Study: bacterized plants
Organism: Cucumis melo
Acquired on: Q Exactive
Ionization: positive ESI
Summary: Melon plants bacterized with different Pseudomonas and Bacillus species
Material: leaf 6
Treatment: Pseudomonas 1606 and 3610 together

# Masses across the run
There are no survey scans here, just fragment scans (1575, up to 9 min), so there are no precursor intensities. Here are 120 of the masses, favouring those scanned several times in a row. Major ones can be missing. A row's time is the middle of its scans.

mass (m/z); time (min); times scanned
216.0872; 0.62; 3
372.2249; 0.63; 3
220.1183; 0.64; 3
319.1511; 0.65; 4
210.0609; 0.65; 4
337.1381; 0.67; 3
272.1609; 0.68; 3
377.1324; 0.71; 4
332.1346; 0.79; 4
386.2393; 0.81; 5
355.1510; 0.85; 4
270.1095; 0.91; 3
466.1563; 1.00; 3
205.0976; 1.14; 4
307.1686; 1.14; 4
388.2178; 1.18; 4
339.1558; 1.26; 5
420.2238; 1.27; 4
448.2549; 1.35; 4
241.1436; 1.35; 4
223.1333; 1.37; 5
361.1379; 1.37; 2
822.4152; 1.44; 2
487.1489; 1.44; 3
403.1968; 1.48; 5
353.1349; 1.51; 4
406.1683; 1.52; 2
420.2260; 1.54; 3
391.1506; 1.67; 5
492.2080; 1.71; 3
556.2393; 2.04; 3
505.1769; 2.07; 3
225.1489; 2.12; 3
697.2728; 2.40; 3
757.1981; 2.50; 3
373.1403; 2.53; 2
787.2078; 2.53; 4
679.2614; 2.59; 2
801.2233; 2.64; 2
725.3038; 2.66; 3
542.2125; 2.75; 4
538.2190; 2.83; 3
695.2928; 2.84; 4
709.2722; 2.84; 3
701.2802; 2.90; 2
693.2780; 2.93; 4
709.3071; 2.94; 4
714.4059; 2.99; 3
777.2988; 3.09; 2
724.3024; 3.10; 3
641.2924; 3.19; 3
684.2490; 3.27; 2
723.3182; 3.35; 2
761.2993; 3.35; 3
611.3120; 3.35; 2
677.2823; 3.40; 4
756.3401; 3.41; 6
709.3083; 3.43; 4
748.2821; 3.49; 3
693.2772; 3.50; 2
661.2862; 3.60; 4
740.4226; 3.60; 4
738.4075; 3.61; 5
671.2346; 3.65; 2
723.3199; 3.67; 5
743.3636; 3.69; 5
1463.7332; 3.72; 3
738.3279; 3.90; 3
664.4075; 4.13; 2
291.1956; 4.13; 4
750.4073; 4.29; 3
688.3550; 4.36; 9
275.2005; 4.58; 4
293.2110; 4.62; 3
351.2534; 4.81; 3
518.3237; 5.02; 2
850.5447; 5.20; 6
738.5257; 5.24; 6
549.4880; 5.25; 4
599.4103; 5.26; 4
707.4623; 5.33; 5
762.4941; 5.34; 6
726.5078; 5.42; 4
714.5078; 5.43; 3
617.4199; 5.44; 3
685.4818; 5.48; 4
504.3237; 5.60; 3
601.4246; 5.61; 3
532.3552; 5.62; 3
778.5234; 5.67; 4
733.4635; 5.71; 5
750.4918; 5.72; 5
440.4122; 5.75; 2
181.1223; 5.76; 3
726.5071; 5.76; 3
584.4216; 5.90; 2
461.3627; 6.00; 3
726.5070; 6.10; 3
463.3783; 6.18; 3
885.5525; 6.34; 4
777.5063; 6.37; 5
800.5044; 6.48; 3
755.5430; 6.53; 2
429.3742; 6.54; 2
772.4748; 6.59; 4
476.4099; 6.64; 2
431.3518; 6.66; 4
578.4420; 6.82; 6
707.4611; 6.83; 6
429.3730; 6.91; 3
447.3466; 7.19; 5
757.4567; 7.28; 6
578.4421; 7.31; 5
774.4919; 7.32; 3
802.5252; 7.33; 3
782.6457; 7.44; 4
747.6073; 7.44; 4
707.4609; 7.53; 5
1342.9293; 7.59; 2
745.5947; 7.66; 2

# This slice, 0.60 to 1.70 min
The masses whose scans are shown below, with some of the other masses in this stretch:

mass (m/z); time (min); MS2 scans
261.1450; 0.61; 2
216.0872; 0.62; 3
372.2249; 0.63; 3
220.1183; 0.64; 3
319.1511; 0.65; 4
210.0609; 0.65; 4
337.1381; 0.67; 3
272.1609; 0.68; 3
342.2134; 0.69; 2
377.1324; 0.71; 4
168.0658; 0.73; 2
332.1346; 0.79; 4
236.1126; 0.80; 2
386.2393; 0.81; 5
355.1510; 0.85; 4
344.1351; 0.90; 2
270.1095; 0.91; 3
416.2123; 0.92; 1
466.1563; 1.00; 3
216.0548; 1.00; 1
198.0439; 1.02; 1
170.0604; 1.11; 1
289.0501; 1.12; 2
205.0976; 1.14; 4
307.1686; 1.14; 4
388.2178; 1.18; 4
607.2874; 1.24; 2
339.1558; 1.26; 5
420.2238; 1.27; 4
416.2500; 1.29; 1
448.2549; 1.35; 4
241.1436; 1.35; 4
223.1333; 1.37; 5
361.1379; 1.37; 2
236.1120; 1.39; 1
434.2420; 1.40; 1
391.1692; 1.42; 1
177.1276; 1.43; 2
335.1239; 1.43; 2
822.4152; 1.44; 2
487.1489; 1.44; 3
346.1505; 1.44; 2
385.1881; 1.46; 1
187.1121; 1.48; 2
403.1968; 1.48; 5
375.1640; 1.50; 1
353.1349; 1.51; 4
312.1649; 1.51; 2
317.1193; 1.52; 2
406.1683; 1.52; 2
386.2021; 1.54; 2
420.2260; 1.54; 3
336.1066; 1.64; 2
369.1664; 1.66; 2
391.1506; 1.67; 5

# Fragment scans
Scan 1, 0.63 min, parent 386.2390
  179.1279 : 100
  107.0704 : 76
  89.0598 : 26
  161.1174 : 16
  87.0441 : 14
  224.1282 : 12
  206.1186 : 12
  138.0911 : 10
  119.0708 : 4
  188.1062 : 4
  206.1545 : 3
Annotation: Small ions: 161.1174 C8H17O3+, 138.0911 C8H12NO+, 107.0704 C4H11O3+, 89.0598 C4H9O2+, 87.0441 C4H7O2+. Possible markers: 89.0598 (polyethylene glycol unit). Formula candidates: C16H36NO9+ 0.49.

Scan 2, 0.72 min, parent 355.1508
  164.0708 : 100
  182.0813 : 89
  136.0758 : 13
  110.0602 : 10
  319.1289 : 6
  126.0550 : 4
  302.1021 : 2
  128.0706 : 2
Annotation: Ion formula probably C16H23N2O7+. Another ion of the same compound would help confirm this.
Annotated peaks: m/z 319.1289 C16H19N2O5+ | m/z 182.0813 C9H12NO3+ | m/z 164.0708 C9H10NO2+ | m/z 136.0758 C8H10NO+ | m/z 110.0602 C6H8NO+

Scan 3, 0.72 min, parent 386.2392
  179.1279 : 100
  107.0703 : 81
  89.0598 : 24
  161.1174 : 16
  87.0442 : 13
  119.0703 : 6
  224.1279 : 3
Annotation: Formula candidates: C16H36NO9+ 0.63. Top candidate: [M+NH4]+ of C16H32O9. Assuming C16H36NO9+: assigned ions: 179.1279 C8H19O4+, 161.1174 C8H17O3+, 119.0703 C5H11O3+, 107.0703 C4H11O3+, 89.0598 C4H9O2+, 87.0442 C4H7O2+.

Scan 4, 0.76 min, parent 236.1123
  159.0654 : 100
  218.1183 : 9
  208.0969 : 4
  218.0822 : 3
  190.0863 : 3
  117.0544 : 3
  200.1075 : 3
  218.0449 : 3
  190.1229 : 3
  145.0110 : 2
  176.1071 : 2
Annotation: [M+NH4]+ of C9H14O6; best candidate, uncertain: triacetin, CC(=O)OCC(COC(C)=O)OC(C)=O.
Annotated peaks: m/z 159.0654 C7H11O4+
Ranked candidates for C9H14O6 [M+NH4]+: triacetin, CC(=O)OCC(COC(C)=O)OC(C)=O: 0.55 | 1,1-diacetyloxypropan-2-yl acetate, CC(=O)OC(C)C(OC(C)=O)OC(C)=O: 0.04 | not listed: 0.41

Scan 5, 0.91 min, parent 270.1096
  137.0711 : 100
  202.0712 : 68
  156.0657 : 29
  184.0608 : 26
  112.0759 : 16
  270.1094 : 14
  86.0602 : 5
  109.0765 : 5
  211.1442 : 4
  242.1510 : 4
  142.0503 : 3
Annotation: Small ions: 156.0657 C7H10NO3+, 137.0711 C7H9N2O+, 112.0759 C6H10NO+, 86.0602 C4H8NO+. Formula candidates: C11H16N3O5+ 0.21.

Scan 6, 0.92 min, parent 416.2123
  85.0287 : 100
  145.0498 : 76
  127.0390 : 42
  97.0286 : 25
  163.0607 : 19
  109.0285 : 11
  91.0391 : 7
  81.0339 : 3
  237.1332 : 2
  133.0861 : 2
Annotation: Tentatively CCCCOC1OC(CO)C(OC2OC(CO)C(O)C(O)C2O)C(O)C1O or a related isomer (C16H30O11, [M+NH4]+).
Annotated peaks: m/z 163.0607 C6H11O5+ | m/z 145.0498 C6H9O4+ | m/z 127.0390 C6H7O3+ | m/z 109.0285 C6H5O2+ | m/z 97.0286 C5H5O2+ | m/z 91.0391 C3H7O3+ | m/z 85.0287 C4H5O2+
Ranked candidates for C16H30O11 [M+NH4]+: CCCCOC1OC(CO)C(OC2OC(CO)C(O)C(O)C2O)C(O)C1O: 0.34 | not listed: 0.66

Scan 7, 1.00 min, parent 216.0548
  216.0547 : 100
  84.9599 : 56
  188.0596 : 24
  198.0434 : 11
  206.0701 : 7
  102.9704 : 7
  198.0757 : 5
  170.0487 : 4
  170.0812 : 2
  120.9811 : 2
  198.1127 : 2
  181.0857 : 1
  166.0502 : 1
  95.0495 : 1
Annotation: Reads as calcium adduct ion (CaC7H14NO4+).

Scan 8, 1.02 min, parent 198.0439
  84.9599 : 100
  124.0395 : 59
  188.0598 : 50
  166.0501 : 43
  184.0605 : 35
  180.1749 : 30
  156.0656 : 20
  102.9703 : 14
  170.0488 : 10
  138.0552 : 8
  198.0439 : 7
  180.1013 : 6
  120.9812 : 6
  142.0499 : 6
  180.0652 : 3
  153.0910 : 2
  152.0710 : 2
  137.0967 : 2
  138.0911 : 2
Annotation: Reads as calcium adduct ion (CaC7H12NO3+).

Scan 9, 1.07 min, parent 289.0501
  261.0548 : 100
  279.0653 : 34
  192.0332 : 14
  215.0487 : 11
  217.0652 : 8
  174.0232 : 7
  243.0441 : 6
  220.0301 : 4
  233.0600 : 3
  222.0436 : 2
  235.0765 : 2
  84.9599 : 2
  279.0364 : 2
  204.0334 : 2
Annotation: Neutral losses: CO to 261.0548, C2H2O3 to 215.0487.

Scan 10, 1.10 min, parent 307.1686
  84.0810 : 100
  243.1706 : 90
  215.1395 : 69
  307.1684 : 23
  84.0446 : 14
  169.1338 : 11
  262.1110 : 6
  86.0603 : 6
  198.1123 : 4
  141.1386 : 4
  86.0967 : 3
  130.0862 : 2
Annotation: Formula candidates: C13H27N2O4S+ 0.86. Top candidate: [M+H]+ of C13H26N2O4S. Assuming C13H27N2O4S+: fragments: 262.1110 C11H20NO4S+, 243.1706 C12H23N2O3+, 215.1395 C10H19N2O3+, 169.1338 C9H17N2O+, 86.0603 C4H8NO+, 84.0810 C5H10N+, 84.0446 C4H6NO+.

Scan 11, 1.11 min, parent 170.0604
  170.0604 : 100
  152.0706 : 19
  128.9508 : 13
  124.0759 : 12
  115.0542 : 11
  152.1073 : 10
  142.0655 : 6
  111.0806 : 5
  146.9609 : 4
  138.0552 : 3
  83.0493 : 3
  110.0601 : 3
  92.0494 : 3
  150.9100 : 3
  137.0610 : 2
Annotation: Composition C11H8NO+; not identified further.

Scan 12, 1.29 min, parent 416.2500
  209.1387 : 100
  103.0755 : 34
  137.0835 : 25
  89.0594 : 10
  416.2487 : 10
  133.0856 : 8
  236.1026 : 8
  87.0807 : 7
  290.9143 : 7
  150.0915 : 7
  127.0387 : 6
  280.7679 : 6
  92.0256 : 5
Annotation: Ion formula probably C17H38NO10+. The call may need more than this one scan.
Annotated peaks: m/z 416.2487 C17H38NO10+ (precursor) | m/z 209.1387 C9H21O5+ | m/z 150.0915 C9H12NO+ | m/z 133.0856 C6H13O3+ | m/z 127.0387 C6H7O3+ | m/z 103.0755 C5H11O2+ | m/z 89.0594 C4H9O2+ | m/z 87.0807 C5H11O+

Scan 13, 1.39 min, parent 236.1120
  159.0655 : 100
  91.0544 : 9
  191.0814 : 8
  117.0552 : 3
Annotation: [M+NH4]+ of C9H14O6, probably triacetin, CC(=O)OCC(COC(C)=O)OC(C)=O.
Annotated peaks: m/z 159.0655 C7H11O4+ | m/z 91.0544 C7H7+
Ranked candidates for C9H14O6 [M+NH4]+: triacetin, CC(=O)OCC(COC(C)=O)OC(C)=O: 0.87 | 1,1-diacetyloxypropan-2-yl acetate, CC(=O)OC(C)C(OC(C)=O)OC(C)=O: 0.04 | not listed: 0.09

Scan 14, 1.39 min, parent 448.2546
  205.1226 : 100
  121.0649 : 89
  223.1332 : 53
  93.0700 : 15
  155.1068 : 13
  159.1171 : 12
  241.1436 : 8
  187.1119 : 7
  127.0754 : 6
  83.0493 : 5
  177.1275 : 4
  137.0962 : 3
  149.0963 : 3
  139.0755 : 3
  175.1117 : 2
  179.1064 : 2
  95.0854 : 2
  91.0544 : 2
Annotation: Ion formula probably C21H38NO9+.
Annotated peaks: m/z 241.1436 C13H21O4+ | m/z 223.1332 C13H19O3+ | m/z 205.1226 C13H17O2+ | m/z 187.1119 C13H15O+ | m/z 177.1275 C12H17O+ | m/z 159.1171 C12H15+ | m/z 155.1068 C9H15O2+ | m/z 127.0754 C7H11O2+ | m/z 121.0649 C8H9O+ | m/z 93.0700 C7H9+ | m/z 83.0493 C5H7O+

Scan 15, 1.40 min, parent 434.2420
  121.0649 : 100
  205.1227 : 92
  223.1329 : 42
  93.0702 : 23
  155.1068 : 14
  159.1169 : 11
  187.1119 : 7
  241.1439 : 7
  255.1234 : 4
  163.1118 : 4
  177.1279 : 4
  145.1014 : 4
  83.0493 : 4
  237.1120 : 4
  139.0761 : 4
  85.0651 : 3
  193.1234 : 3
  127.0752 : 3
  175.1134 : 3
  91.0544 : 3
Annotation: Small ions: 159.1169 C12H15+, 155.1068 C9H15O2+, 121.0649 C8H9O+, 93.0702 C7H9+. Formula candidates: C19H37N3O6P+ 0.38.

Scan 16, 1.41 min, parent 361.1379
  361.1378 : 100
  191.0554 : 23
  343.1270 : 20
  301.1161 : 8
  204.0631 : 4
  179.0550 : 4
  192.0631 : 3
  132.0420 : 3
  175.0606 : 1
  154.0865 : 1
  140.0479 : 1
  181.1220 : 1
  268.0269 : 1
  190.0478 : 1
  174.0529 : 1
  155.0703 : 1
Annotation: Likely formula C16H22N2O6 ([M+Na]+, ion C16H22N2NaO6+). Another ion of the same compound would help confirm this.
Annotated peaks: m/z 361.1378 C16H22N2NaO6+ (precursor) | m/z 343.1270 C16H20N2NaO5+ | m/z 301.1161 C14H18N2NaO4+ | m/z 204.0631 C9H11NNaO3+ | m/z 192.0631 C8H11NNaO3+ | m/z 191.0554 C7H11O6+ | m/z 179.0550 C6H11O6+ | m/z 175.0606 C7H11O5+ | m/z 132.0420 C6H7NNaO+

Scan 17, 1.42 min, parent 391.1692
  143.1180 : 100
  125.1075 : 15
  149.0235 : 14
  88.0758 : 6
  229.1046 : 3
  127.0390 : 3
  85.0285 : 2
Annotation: Formula candidates: C20H27N2O4S+ 0.79. Top candidate: [M+H]+ of C20H26N2O4S. Assuming C20H27N2O4S+: assigned ions: 149.0235 C8H5O3+, 143.1180 C7H15N2O+, 125.1075 C7H13N2+, 88.0758 C4H10NO+.

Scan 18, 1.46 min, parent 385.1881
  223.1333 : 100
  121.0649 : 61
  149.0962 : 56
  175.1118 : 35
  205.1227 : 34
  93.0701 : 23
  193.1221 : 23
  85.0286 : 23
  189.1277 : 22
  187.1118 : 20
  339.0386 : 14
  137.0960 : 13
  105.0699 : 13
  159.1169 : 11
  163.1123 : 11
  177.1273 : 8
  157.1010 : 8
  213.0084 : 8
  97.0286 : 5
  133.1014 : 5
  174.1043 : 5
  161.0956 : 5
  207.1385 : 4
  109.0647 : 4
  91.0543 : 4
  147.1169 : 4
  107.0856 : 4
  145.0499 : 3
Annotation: Ion formula probably C19H29O8+.
Annotated peaks: m/z 223.1333 C13H19O3+ | m/z 207.1385 C13H19O2+ | m/z 205.1227 C13H17O2+ | m/z 193.1221 C12H17O2+ | m/z 189.1277 C13H17O+ | m/z 187.1118 C13H15O+ | m/z 177.1273 C12H17O+ | m/z 175.1118 C12H15O+ | m/z 163.1123 C11H15O+ | m/z 161.0956 C11H13O+ | m/z 159.1169 C12H15+ | m/z 157.1010 C12H13+ | m/z 149.0962 C10H13O+ | m/z 137.0960 C9H13O+ | m/z 133.1014 C10H13+ | m/z 121.0649 C8H9O+ | m/z 109.0647 C7H9O+ | m/z 105.0699 C8H9+ | m/z 97.0286 C5H5O2+ | m/z 93.0701 C7H9+ | m/z 85.0286 C4H5O2+

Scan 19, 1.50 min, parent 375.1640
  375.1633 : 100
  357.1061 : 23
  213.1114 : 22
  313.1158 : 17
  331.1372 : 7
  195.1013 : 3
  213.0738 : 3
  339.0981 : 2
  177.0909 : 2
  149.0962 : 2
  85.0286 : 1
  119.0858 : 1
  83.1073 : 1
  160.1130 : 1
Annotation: Ion formula probably C17H27O9+. A better scan would help confirm this.

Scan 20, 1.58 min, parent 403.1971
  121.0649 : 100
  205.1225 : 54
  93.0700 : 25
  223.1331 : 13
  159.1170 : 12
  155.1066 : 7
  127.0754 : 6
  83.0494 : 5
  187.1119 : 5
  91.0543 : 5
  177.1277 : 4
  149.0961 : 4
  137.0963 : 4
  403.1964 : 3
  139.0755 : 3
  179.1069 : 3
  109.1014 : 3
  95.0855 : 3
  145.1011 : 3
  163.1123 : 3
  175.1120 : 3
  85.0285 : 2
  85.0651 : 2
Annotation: Likely formula C19H30O9 ([M+H]+, ion C19H31O9+).
Annotated peaks: m/z 403.1964 C19H31O9+ (precursor) | m/z 223.1331 C13H19O3+ | m/z 205.1225 C13H17O2+ | m/z 187.1119 C13H15O+ | m/z 177.1277 C12H17O+ | m/z 159.1170 C12H15+ | m/z 155.1066 C9H15O2+ | m/z 149.0961 C10H13O+ | m/z 127.0754 C7H11O2+ | m/z 121.0649 C8H9O+ | m/z 93.0700 C7H9+ | m/z 91.0543 C7H7+ | m/z 83.0494 C5H7O+

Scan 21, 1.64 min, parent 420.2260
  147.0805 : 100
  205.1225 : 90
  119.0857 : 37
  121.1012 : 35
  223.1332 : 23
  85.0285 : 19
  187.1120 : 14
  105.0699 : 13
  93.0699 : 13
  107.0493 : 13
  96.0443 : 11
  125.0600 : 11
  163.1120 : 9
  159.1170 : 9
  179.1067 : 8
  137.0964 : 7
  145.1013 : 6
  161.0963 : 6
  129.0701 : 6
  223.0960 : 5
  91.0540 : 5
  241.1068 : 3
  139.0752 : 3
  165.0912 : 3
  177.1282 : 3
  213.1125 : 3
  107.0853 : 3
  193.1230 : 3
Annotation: Small ions: 163.1120 C11H15O+, 159.1170 C12H15+, 145.1013 C11H13+, 137.0964 C9H13O+, 129.0701 C10H9+, 125.0600 C7H9O2+, 121.1012 C9H13+, 119.0857 C9H11+, 107.0493 C7H7O+, 105.0699 C8H9+, 96.0443 C5H6NO+, 93.0699 C7H9+, 91.0540 C7H7+, 85.0285 C4H5O2+.

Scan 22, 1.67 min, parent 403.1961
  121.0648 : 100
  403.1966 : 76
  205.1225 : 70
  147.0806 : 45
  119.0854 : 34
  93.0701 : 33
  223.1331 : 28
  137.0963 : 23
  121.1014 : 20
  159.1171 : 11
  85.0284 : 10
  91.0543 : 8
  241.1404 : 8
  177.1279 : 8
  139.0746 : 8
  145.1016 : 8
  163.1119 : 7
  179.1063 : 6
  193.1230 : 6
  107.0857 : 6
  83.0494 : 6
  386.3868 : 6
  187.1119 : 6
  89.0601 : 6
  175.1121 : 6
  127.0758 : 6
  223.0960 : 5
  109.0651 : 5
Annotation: Likely formula C19H30O9 ([M+H]+, ion C19H31O9+).
Annotated peaks: m/z 403.1966 C19H31O9+ (precursor) | m/z 223.1331 C13H19O3+ | m/z 223.0960 C12H15O4+ | m/z 205.1225 C13H17O2+ | m/z 193.1230 C12H17O2+ | m/z 187.1119 C13H15O+ | m/z 179.1063 C11H15O2+ | m/z 177.1279 C12H17O+ | m/z 175.1121 C12H15O+ | m/z 163.1119 C11H15O+ | m/z 159.1171 C12H15+ | m/z 147.0806 C10H11O+ | m/z 145.1016 C11H13+ | m/z 139.0746 C8H11O2+ | m/z 137.0963 C9H13O+ | m/z 127.0758 C7H11O2+ | m/z 121.1014 C9H13+ | m/z 121.0648 C8H9O+ | m/z 119.0854 C9H11+ | m/z 109.0651 C7H9O+ | m/z 107.0857 C8H11+ | m/z 93.0701 C7H9+ | m/z 91.0543 C7H7+ | m/z 89.0601 C4H9O2+ | m/z 85.0284 C4H5O2+ | m/z 83.0494 C5H7O+

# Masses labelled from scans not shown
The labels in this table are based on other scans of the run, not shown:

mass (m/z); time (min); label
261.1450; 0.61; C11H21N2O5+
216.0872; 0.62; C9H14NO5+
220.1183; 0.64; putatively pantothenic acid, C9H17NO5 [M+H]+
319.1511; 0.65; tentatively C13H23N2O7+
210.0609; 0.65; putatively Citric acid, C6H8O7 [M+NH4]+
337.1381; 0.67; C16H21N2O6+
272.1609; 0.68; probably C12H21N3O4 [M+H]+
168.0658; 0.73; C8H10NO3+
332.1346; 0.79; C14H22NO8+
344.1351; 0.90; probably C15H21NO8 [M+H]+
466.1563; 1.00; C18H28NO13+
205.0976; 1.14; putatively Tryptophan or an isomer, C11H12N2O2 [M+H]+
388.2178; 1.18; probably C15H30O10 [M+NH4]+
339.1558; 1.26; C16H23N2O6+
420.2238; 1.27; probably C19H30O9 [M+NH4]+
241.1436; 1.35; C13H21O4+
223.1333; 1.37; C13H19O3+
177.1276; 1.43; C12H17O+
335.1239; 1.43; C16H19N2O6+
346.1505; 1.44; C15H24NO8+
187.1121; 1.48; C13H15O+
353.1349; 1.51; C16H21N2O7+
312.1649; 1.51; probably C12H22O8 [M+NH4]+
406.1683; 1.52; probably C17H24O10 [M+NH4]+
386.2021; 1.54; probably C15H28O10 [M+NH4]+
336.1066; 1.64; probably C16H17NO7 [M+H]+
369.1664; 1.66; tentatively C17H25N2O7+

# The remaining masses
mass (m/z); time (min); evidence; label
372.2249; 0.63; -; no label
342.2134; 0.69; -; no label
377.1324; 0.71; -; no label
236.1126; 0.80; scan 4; tentatively triacetin, C9H14O6 [M+NH4]+
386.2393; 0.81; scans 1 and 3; no label
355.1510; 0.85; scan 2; tentatively C16H23N2O7+
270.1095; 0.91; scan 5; no label
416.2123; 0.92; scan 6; tentatively CCCCOC1OC(CO)C(OC2OC(CO)C(O)C(O)C2O)C(O)C1O or an isomer, C16H30O11 [M+NH4]+
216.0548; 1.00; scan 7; probably a calcium adduct ion
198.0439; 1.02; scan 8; probably a calcium adduct ion
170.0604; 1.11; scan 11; probably C11H8NO+
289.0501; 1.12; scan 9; no label
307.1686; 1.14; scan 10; no label
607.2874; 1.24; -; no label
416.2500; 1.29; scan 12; tentatively C17H38NO10+
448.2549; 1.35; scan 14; tentatively C21H38NO9+
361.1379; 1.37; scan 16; probably C16H22N2O6 [M+Na]+
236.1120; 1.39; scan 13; likely triacetin, C9H14O6 [M+NH4]+
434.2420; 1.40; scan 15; no label
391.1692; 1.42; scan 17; no label
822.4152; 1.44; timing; probably [2M+NH4]+ of the molecule that gives 403.1968 (C19H30O9)
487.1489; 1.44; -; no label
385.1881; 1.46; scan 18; tentatively C19H29O8+
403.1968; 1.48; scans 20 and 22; probably C19H30O9 [M+H]+
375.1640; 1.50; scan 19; tentatively C17H27O9+
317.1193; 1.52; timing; probably [M+Na]+ of the molecule that gives 312.1649 (C12H22O8)
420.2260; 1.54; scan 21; no label
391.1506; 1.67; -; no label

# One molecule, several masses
- At 1.48 min, 2 masses probably come from one molecule, C19H30O9: 403.1968 [M+H]+ and 822.4152 [2M+NH4]+.
- At 1.51 min, 2 masses probably come from one molecule, C12H22O8: 312.1649 [M+NH4]+ and 317.1193 [M+Na]+.